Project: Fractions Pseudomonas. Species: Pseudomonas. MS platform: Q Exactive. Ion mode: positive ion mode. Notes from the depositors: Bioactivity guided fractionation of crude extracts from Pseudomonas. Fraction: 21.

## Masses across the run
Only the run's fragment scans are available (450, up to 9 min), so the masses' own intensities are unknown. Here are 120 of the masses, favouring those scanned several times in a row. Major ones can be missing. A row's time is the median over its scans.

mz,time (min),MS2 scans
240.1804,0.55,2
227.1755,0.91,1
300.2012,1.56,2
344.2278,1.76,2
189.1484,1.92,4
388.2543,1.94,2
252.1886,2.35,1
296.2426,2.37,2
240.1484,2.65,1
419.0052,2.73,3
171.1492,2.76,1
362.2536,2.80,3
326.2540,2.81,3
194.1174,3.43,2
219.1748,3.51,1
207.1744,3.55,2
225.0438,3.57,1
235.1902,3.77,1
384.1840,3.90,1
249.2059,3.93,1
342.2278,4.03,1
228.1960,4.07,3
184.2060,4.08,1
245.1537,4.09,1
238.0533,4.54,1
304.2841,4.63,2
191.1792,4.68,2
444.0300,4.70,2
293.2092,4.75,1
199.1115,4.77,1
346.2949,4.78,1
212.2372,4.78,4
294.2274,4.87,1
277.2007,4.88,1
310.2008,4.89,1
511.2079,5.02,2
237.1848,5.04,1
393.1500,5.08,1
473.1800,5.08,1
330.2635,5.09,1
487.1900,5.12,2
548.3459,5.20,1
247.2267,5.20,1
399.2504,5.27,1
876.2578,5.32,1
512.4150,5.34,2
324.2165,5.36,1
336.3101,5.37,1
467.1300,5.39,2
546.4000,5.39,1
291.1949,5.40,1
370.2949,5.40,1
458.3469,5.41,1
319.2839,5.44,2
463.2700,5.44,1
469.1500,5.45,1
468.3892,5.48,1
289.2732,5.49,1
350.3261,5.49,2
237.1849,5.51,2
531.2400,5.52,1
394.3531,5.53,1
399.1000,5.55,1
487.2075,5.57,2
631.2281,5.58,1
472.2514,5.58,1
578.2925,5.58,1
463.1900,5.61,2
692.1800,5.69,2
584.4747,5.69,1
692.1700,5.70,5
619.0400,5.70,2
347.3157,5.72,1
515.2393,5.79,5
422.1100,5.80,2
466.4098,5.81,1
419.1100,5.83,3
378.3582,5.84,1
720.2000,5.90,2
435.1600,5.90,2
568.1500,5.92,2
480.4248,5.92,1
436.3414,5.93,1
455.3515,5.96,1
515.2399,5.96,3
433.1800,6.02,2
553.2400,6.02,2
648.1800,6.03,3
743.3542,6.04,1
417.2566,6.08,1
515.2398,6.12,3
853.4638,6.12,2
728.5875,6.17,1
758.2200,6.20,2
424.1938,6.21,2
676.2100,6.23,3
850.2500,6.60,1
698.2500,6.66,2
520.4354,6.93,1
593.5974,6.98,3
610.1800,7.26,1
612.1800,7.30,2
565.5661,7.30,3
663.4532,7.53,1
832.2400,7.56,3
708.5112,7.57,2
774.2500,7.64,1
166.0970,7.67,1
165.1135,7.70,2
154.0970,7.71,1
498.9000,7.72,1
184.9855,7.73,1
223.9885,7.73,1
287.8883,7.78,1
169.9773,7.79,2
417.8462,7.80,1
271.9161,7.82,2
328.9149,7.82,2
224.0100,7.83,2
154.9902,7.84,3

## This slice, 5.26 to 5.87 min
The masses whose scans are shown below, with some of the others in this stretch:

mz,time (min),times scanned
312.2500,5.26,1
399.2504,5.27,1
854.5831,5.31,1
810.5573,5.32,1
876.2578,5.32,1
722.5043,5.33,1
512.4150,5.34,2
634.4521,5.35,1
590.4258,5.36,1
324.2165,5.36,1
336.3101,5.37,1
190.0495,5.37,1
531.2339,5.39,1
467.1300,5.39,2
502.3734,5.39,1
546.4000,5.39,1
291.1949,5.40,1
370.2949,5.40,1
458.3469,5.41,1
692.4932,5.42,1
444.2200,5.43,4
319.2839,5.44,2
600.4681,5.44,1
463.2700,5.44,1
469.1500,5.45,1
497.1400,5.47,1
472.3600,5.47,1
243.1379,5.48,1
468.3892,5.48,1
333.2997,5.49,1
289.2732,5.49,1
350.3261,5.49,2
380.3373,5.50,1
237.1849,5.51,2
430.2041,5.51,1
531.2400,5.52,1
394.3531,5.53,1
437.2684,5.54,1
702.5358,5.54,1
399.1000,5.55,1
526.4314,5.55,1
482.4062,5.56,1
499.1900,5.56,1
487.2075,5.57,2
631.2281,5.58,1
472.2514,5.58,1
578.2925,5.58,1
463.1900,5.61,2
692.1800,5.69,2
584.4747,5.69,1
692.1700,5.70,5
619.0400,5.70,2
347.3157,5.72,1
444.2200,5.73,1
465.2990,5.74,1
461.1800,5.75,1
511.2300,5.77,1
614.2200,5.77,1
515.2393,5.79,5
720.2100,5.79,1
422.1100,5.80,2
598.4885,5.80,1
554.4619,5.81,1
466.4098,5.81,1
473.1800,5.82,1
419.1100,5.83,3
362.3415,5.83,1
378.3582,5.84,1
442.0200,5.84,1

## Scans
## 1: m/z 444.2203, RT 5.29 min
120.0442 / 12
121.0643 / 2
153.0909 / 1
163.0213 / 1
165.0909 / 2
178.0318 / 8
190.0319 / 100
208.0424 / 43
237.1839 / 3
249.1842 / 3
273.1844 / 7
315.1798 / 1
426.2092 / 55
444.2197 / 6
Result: C25H34NO4S+; most likely C25H33NO4S as [M+H]+. No structure assigned. Estimated probability 0.97.
Fragment ions: 120.0442 C7H6NO+; 178.0318 C9H8NOS+; 190.0319 C10H8NOS+; 208.0424 C10H10NO2S+; 273.1844 C18H25O2+ loss of C7H9NO2S; 426.2092 C25H32NO3S+ loss of H2O; 444.2197 C25H34NO4S+ (precursor)

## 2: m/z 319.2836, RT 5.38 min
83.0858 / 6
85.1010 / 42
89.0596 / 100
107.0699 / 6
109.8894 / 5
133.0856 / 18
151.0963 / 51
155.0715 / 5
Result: [M+H]+ of C18H38O4. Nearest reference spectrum Triethylene Glycol Monododecyl Ether, CCCCCCCCCCCCOCCOCCOCCO; the fit is partial, so an isomer is as likely. Branching and double-bond position are not determined by this spectrum.
Fragment ions: 85.1010 C6H13+; 107.0699 C4H11O3+; 151.0963 C6H15O4+ loss of C12H24

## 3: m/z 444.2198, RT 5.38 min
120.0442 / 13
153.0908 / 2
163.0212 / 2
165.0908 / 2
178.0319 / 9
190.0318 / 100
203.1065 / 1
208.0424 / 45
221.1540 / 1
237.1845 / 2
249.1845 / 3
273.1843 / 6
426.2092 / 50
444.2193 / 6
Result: C25H34NO4S+; most likely C25H33NO4S as [M+H]+. No structure assigned. Estimated probability 0.97.
Fragment ions: 120.0442 C7H6NO+; 178.0319 C9H8NOS+; 190.0318 C10H8NOS+; 208.0424 C10H10NO2S+; 273.1843 C18H25O2+ loss of C7H9NO2S; 426.2092 C25H32NO3S+ loss of H2O; 444.2193 C25H34NO4S+ (precursor)

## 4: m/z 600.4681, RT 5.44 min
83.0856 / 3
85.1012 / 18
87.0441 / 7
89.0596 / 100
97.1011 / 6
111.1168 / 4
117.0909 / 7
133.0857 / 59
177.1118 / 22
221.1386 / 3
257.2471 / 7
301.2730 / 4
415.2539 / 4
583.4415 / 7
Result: Tentatively CCCCCCCCCCOCC(C)OCC(C)OCCOCCOCCOCCOCCOCCOCCO or a related isomer (C30H62O10, [M+NH4]+). Estimated probability 0.50. Likely class: Organooxygen compounds.
Fragment ions: 85.1012 C6H13+; 87.0441 C4H7O2+; 89.0596 C4H9O2+; 97.1011 C7H13+; 117.0909 C6H13O2+; 133.0857 C6H13O3+; 177.1118 C8H17O4+; 257.2471 C16H33O2+; 301.2730 C18H37O3+; 583.4415 C30H63O10+ loss of NH3

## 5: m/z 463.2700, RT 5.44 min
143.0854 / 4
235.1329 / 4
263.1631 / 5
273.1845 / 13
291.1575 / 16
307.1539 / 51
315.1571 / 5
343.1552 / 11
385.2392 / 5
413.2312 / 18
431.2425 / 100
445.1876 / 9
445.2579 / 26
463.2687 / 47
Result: Mass differences fit CH4O to 431.2425. Tentative formulas, best first: C26H39O7+, score 0.70. Under C26H39O7+: assigned ions: 445.2579 C26H37O6+, 431.2425 C25H35O6+, 413.2312 C25H33O5+, 307.1539 C17H23O5+, 273.1845 C18H25O2+, 263.1631 C16H23O3+, 143.0854 C11H11+.

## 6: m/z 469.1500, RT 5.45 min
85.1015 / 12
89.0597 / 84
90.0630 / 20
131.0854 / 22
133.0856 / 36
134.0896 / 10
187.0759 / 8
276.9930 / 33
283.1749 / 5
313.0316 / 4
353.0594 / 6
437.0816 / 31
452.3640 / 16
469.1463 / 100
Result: By mass alone: 133.0856 C6H13O3+, 131.0854 C10H11+, 89.0597 C4H9O2+, 85.1015 C6H13+.

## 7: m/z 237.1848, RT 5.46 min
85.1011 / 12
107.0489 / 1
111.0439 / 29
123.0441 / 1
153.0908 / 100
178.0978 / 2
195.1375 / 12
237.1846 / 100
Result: Level 2: 2-n-hexyl-5-n-propylresorcinol | C15H24O2 | [M+H]+ | CCCCCCc1c(O)cc(CCC)cc1O. Class: Benzenoids > Benzene and substituted derivatives.
Fragment ions: 85.1011 C6H13+ loss of C9H12O2; 107.0489 C7H7O+ loss of C8H18O; 111.0439 C6H7O2+ loss of C9H18; 123.0441 C7H7O2+ loss of C8H18; 153.0908 C9H13O2+ loss of C6H12; 195.1375 C12H19O2+ loss of C3H6; 237.1846 C15H25O2+ (precursor)

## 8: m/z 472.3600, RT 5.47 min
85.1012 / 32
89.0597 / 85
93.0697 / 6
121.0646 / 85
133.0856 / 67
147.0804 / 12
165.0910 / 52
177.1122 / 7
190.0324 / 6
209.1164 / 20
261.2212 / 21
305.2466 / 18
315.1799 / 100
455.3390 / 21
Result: By mass alone: 165.0910 C10H13O2+, 133.0856 C6H13O3+, 121.0646 C8H9O+, 93.0697 C7H9+, 89.0597 C4H9O2+, 85.1012 C6H13+.

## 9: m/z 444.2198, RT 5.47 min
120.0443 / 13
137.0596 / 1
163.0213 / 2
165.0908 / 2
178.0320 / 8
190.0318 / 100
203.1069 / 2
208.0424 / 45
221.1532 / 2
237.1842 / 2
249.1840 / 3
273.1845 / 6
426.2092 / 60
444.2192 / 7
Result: C25H34NO4S+; most likely C25H33NO4S as [M+H]+. No structure assigned. Estimated probability 0.97.
Fragment ions: 120.0443 C7H6NO+; 178.0320 C9H8NOS+; 190.0318 C10H8NOS+; 208.0424 C10H10NO2S+; 273.1845 C18H25O2+ loss of C7H9NO2S; 426.2092 C25H32NO3S+ loss of H2O; 444.2192 C25H34NO4S+ (precursor)

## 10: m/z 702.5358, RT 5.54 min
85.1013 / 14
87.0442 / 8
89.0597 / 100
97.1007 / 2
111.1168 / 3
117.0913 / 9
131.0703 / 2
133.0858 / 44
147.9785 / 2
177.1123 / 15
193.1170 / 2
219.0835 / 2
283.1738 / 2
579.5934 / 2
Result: Tentatively CCCCCCCCCCCCCOCCOCCOCCOCCOCCOCCOCCOCCOCCOCCOCCO or a related isomer (C35H72O12, [M+NH4]+). Estimated probability 0.51.
Fragment ions: 85.1013 C6H13+; 87.0442 C4H7O2+; 89.0597 C4H9O2+; 117.0913 C6H13O2+; 133.0858 C6H13O3+; 177.1123 C8H17O4+
Candidates for C35H72O12 [M+NH4]+, with the chance of each: CCCCCCCCCCCCCOCCOCCOCCOCCOCCOCCOCCOCCOCCOCCOCCO, p=0.28; CC(C)CCCCCCCCCCOCCOCCOCCOCCOCCOCCOCCOCCOCCOCCOCCO, p=0.04; other, p=0.68

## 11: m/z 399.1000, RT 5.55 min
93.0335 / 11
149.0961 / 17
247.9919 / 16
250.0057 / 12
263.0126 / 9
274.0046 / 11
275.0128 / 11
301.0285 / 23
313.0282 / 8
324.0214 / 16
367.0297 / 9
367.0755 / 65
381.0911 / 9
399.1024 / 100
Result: By mass alone: 149.0961 C10H13O+, 93.0335 C6H5O+. Tentative formulas, best first: C14H20N2NaO10+, score 0.39.

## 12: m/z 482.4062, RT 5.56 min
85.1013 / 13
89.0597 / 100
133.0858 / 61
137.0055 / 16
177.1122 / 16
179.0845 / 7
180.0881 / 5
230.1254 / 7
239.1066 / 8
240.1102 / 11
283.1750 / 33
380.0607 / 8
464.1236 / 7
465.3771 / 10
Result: C25H56NO7+; most likely C25H52O7 as [M+NH4]+. No structure assigned. Estimated probability 0.94. Likely class: Organooxygen compounds.
Fragment ions: 85.1013 C6H13+; 283.1750 C12H27O7+ loss of C13H29N; 465.3771 C25H53O7+ loss of NH3

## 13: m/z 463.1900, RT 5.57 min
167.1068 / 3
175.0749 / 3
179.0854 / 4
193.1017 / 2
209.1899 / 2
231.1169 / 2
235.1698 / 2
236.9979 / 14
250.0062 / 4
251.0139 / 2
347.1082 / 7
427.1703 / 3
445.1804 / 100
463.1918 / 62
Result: Mass differences fit H2O to 445.1804. Tentative formulas, best first: C23H29ClFN4O3+, score 0.13.

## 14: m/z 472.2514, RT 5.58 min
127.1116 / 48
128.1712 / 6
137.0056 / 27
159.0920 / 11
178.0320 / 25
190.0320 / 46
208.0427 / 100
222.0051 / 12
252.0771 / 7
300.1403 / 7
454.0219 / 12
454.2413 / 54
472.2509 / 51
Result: C27H38NO4S+; most likely C27H37NO4S as [M+H]+. No structure assigned. Estimated probability 0.72.
Fragment ions: 127.1116 C8H15O+; 137.0056 C7H5OS+; 178.0320 C9H8NOS+; 190.0320 C10H8NOS+; 208.0427 C10H10NO2S+; 454.2413 C27H36NO3S+ loss of H2O; 472.2509 C27H38NO4S+ (precursor)

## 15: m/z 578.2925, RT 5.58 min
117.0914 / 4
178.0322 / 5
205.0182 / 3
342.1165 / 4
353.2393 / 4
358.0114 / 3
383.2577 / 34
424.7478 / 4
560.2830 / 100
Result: Mass differences fit H2O to 560.2830. Tentative formulas, best first: C28H45NNaO10+, score 0.76. If right, neutral C28H45NO10, [M+Na]+. Under C28H45NNaO10+: fragment formulas: 560.2830 C28H43NNaO9+, 383.2577 C25H35O3+, 342.1165 C13H21NNaO8+, 178.0322 C3H9NNaO6+, 117.0914 C6H13O2+.

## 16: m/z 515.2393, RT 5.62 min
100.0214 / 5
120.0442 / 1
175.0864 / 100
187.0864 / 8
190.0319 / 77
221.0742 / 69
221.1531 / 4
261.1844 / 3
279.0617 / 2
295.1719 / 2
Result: Tentative formulas, best first: C28H39N2O3S2+, score 0.15.

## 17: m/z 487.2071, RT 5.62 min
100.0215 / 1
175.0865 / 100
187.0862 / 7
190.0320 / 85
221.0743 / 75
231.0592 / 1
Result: Tentative formulas, best first: C26H35N2O3S2+, score 0.09.

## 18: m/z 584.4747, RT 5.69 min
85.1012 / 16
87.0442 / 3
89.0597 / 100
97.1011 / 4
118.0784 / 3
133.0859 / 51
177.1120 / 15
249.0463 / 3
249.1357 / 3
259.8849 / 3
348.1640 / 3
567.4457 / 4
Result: Tentatively CCCCCCCCCCCCCCOCCOCCOCCOCCOCCOCCOCCOCCO or a related isomer (C30H62O9, [M+NH4]+). Estimated probability 0.64. Likely class: Organooxygen compounds.
Fragment ions: 85.1012 C6H13+; 89.0597 C4H9O2+; 133.0859 C6H13O3+; 177.1120 C8H17O4+; 567.4457 C30H63O9+ loss of NH3

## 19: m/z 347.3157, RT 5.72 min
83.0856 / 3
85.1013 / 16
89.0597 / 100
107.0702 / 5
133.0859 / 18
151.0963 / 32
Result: [M+H]+ of C20H42O4; probably 2-[2-(2-tetradecoxyethoxy)ethoxy]ethanol, CCCCCCCCCCCCCCOCCOCCOCCO or a near isomer. Estimated probability 0.72. Likely class: Organooxygen compounds.
Fragment ions: 85.1013 C6H13+; 107.0702 C4H11O3+; 151.0963 C6H15O4+ loss of C14H28

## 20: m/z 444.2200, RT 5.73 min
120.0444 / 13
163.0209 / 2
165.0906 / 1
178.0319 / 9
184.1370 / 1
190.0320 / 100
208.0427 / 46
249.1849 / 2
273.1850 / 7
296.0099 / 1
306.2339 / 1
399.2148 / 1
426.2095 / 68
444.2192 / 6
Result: C25H34NO4S+; most likely C25H33NO4S as [M+H]+. No structure assigned. Estimated probability 0.97.
Fragment ions: 120.0444 C7H6NO+; 178.0319 C9H8NOS+; 190.0320 C10H8NOS+; 208.0427 C10H10NO2S+; 273.1850 C18H25O2+ loss of C7H9NO2S; 426.2095 C25H32NO3S+ loss of H2O; 444.2192 C25H34NO4S+ (precursor)

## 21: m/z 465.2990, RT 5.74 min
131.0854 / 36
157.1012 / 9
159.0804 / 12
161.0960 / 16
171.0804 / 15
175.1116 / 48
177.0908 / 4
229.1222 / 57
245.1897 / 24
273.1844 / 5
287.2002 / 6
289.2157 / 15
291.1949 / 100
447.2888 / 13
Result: Formula only (level 4): ion C30H41O4+; adduct uncertain.
Fragment ions: 131.0854 C10H11+; 157.1012 C12H13+; 159.0804 C11H11O+; 161.0960 C11H13O+; 171.0804 C12H11O+; 175.1116 C12H15O+; 177.0908 C11H13O2+; 229.1222 C15H17O2+; 245.1897 C17H25O+; 273.1844 C18H25O2+ loss of C12H16O2; 287.2002 C19H27O2+ loss of C11H14O2; 289.2157 C19H29O2+ loss of C11H12O2; 291.1949 C18H27O3+ loss of C12H14O; 447.2888 C30H39O3+ loss of H2O

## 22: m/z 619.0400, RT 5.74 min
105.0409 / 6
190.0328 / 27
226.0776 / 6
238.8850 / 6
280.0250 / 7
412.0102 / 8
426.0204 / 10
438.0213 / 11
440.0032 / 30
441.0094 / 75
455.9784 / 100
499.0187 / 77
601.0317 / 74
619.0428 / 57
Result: Ion C22H10F3N8O11+; neutral C22H9F3N8O11, RDBE 21; structure open.

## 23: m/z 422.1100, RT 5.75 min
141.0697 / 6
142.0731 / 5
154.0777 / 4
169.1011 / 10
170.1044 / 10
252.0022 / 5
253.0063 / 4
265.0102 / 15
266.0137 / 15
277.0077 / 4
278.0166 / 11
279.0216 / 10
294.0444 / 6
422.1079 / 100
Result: By mass alone: 169.1011 C13H13+, 141.0697 C11H9+.

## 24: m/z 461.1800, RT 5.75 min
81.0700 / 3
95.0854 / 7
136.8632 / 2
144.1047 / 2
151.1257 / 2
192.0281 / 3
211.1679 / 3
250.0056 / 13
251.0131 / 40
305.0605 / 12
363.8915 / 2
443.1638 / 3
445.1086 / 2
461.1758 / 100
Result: By mass alone: 95.0854 C7H11+, 81.0700 C6H9+.

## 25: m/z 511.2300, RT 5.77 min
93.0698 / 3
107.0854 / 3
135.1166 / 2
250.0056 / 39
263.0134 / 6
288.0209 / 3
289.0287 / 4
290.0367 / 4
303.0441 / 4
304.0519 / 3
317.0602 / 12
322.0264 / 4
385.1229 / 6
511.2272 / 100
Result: By mass alone: 135.1166 C10H15+, 107.0854 C8H11+, 93.0698 C7H9+.

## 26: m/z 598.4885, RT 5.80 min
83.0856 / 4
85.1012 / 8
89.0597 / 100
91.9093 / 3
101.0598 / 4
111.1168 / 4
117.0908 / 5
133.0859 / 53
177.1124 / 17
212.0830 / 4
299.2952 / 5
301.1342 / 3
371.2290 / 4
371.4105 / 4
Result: Tentatively CCCCCCCCCCCCCCCOCCOCCOCCOCCOCCOCCOCCOCCO or a related isomer (C31H64O9, [M+NH4]+). Estimated probability 0.67. Likely class: Organooxygen compounds.
Fragment ions: 85.1012 C6H13+; 111.1168 C8H15+; 117.0908 C6H13O2+; 299.2952 C19H39O2+

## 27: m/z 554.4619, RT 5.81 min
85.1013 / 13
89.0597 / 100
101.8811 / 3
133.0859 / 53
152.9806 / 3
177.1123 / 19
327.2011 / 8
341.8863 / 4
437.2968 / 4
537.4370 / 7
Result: C29H64NO8+; most likely C29H60O8 as [M+NH4]+. No structure assigned. Estimated probability 0.96. Likely class: Organooxygen compounds.
Fragment ions: 85.1013 C6H13+; 327.2011 C14H31O8+; 537.4370 C29H61O8+ loss of NH3
Candidates for C29H60O8 [M+NH4]+, with the chance of each: CCCCCCCCCCCCCCCOCCOCCOCCOCCOCCOCCOCCO, p=0.48; other, p=0.52

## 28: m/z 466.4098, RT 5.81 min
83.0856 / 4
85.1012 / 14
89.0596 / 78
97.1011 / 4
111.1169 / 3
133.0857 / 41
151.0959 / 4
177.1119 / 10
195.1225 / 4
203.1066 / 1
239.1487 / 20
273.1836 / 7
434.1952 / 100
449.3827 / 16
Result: C25H56NO6+; most likely C25H52O6 as [M+NH4]+. No structure assigned. This scan alone may not settle the call. Estimated probability 0.91.
Fragment ions: 85.1012 C6H13+; 97.1011 C7H13+; 151.0959 C6H15O4+; 239.1487 C10H23O6+; 449.3827 C25H53O6+ loss of NH3
Candidates for C25H52O6 [M+NH4]+, with the chance of each: CCCCCCCCCCCCCCCOCCOCCOCCOCCOCCO, p=0.48; other, p=0.52

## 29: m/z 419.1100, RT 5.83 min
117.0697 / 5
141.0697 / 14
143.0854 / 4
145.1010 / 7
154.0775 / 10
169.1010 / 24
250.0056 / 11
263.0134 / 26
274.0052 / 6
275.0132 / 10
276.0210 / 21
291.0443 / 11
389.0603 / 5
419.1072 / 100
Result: By mass alone: 169.1010 C13H13+, 145.1010 C11H13+, 143.0854 C11H11+, 141.0697 C11H9+, 117.0697 C9H9+.

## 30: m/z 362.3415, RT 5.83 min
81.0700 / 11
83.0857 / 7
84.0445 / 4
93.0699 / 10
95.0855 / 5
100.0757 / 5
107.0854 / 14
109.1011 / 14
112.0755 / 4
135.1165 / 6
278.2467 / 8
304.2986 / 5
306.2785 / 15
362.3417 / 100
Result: The ion is C24H44NO+. Estimated probability 1.00.
Fragment ions: 81.0700 C6H9+; 83.0857 C6H11+; 84.0445 C4H6NO+; 93.0699 C7H9+; 95.0855 C7H11+; 100.0757 C5H10NO+; 107.0854 C8H11+; 109.1011 C8H13+; 112.0755 C6H10NO+; 135.1165 C10H15+; 278.2467 C18H32NO+ loss of C6H12; 304.2986 C21H38N+ loss of C3H6O; 306.2785 C20H36NO+ loss of C4H8; 362.3417 C24H44NO+ (precursor)

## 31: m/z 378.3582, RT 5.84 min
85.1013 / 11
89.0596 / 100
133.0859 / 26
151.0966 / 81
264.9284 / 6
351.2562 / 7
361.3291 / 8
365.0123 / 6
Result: Tentatively 2-[2-(2-pentadecoxyethoxy)ethoxy]ethanol, CCCCCCCCCCCCCCCOCCOCCOCCO or a related isomer (C21H44O4, [M+NH4]+). Estimated probability 0.66. Likely class: Organooxygen compounds.
Fragment ions: 85.1013 C6H13+; 151.0966 C6H15O4+

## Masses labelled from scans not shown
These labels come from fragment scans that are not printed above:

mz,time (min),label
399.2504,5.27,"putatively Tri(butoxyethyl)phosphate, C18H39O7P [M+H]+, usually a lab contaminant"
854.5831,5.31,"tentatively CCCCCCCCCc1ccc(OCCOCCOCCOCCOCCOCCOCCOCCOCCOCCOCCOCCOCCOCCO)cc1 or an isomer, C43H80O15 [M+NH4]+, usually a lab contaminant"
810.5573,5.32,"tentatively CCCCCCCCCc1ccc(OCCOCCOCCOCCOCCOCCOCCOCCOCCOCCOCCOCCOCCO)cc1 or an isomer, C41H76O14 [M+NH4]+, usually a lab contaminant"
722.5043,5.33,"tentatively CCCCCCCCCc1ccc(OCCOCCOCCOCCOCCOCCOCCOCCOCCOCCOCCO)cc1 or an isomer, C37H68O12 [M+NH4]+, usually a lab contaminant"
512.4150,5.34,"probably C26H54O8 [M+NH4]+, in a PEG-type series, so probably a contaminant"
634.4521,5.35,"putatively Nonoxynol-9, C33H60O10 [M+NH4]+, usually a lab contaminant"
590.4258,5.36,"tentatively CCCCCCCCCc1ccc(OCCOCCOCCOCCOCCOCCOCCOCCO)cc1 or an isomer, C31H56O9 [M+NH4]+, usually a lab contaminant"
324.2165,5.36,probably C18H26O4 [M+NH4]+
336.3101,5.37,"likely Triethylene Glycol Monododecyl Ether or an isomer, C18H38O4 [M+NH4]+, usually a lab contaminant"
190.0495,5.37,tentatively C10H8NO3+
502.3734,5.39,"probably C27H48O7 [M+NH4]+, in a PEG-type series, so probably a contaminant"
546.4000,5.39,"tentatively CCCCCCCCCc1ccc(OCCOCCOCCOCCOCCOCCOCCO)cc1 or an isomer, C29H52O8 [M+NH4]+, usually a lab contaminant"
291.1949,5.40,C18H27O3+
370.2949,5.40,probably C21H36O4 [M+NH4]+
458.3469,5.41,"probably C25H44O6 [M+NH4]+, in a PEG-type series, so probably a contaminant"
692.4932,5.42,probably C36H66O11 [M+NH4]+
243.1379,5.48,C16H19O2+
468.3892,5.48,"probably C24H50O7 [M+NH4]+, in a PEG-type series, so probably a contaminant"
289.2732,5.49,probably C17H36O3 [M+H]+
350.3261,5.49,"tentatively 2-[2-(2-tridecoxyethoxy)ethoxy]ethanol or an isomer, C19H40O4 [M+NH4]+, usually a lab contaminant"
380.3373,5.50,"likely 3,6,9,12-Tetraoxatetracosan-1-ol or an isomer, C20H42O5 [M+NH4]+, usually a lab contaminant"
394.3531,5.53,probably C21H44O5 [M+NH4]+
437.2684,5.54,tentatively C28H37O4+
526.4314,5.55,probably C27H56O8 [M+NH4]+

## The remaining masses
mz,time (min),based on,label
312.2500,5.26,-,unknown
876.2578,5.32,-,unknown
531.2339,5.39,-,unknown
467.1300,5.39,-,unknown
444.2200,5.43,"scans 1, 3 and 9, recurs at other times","probably C25H33NO4S [M+H]+ (perhaps background, or a peak's tail)"
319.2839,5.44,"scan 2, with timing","probably [M+H]+ of the molecule that gives 336.3101 (likely Triethylene Glycol Monododecyl Ether or an isomer), usually a lab contaminant"
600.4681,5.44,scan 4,"tentatively CCCCCCCCCCOCC(C)OCC(C)OCCOCCOCCOCCOCCOCCOCCO or an isomer, C30H62O10 [M+NH4]+, usually a lab contaminant"
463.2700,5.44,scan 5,unknown
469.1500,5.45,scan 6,unknown
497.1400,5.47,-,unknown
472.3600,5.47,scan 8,unknown
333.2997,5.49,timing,"probably [M+H]+ of the molecule that gives 350.3261 (tentatively 2-[2-(2-tridecoxyethoxy)ethoxy]ethanol or an isomer), usually a lab contaminant"
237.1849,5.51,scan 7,"putatively 2-n-hexyl-5-n-propylresorcinol, C15H24O2 [M+H]+"
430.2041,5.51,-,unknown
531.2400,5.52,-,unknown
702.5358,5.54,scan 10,"tentatively CCCCCCCCCCCCCOCCOCCOCCOCCOCCOCCOCCOCCOCCOCCOCCO or an isomer, C35H72O12 [M+NH4]+, usually a lab contaminant"
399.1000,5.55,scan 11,unknown
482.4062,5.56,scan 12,probably C25H52O7 [M+NH4]+
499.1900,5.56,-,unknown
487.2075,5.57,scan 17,unknown
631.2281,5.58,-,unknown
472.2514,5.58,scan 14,probably C27H37NO4S [M+H]+
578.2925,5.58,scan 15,unknown
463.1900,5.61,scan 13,unknown
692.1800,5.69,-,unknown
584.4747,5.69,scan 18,"tentatively CCCCCCCCCCCCCCOCCOCCOCCOCCOCCOCCOCCOCCO or an isomer, C30H62O9 [M+NH4]+, usually a lab contaminant"
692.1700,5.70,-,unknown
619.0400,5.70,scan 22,C22H10F3N8O11+
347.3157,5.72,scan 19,"likely 2-[2-(2-tetradecoxyethoxy)ethoxy]ethanol or an isomer, C20H42O4 [M+H]+, usually a lab contaminant"
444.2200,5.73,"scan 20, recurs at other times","probably C25H33NO4S [M+H]+ (perhaps background, or a peak's tail)"
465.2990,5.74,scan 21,C30H41O4+
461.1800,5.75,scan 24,unknown
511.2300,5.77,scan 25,unknown
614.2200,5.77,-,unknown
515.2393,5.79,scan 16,unknown
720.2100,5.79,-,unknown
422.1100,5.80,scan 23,unknown
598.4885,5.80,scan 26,"tentatively CCCCCCCCCCCCCCCOCCOCCOCCOCCOCCOCCOCCOCCO or an isomer, C31H64O9 [M+NH4]+, usually a lab contaminant"
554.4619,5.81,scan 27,probably C29H60O8 [M+NH4]+
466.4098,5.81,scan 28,probably C25H52O6 [M+NH4]+
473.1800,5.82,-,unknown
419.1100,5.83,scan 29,unknown
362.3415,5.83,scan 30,C24H44NO+
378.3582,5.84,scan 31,"tentatively 2-[2-(2-pentadecoxyethoxy)ethoxy]ethanol or an isomer, C21H44O4 [M+NH4]+, usually a lab contaminant"
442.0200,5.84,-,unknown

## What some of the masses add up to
- At 5.37 min, 2 masses probably come from one molecule, likely Triethylene Glycol Monododecyl Ether or an isomer (C18H38O4), usually a lab contaminant: 336.3101 [M+NH4]+ and 319.2839 [M+H]+.
- At 5.49 min, 2 masses probably come from one molecule, tentatively 2-[2-(2-tridecoxyethoxy)ethoxy]ethanol or an isomer (C19H40O4), usually a lab contaminant: 350.3261 [M+NH4]+ and 333.2997 [M+H]+.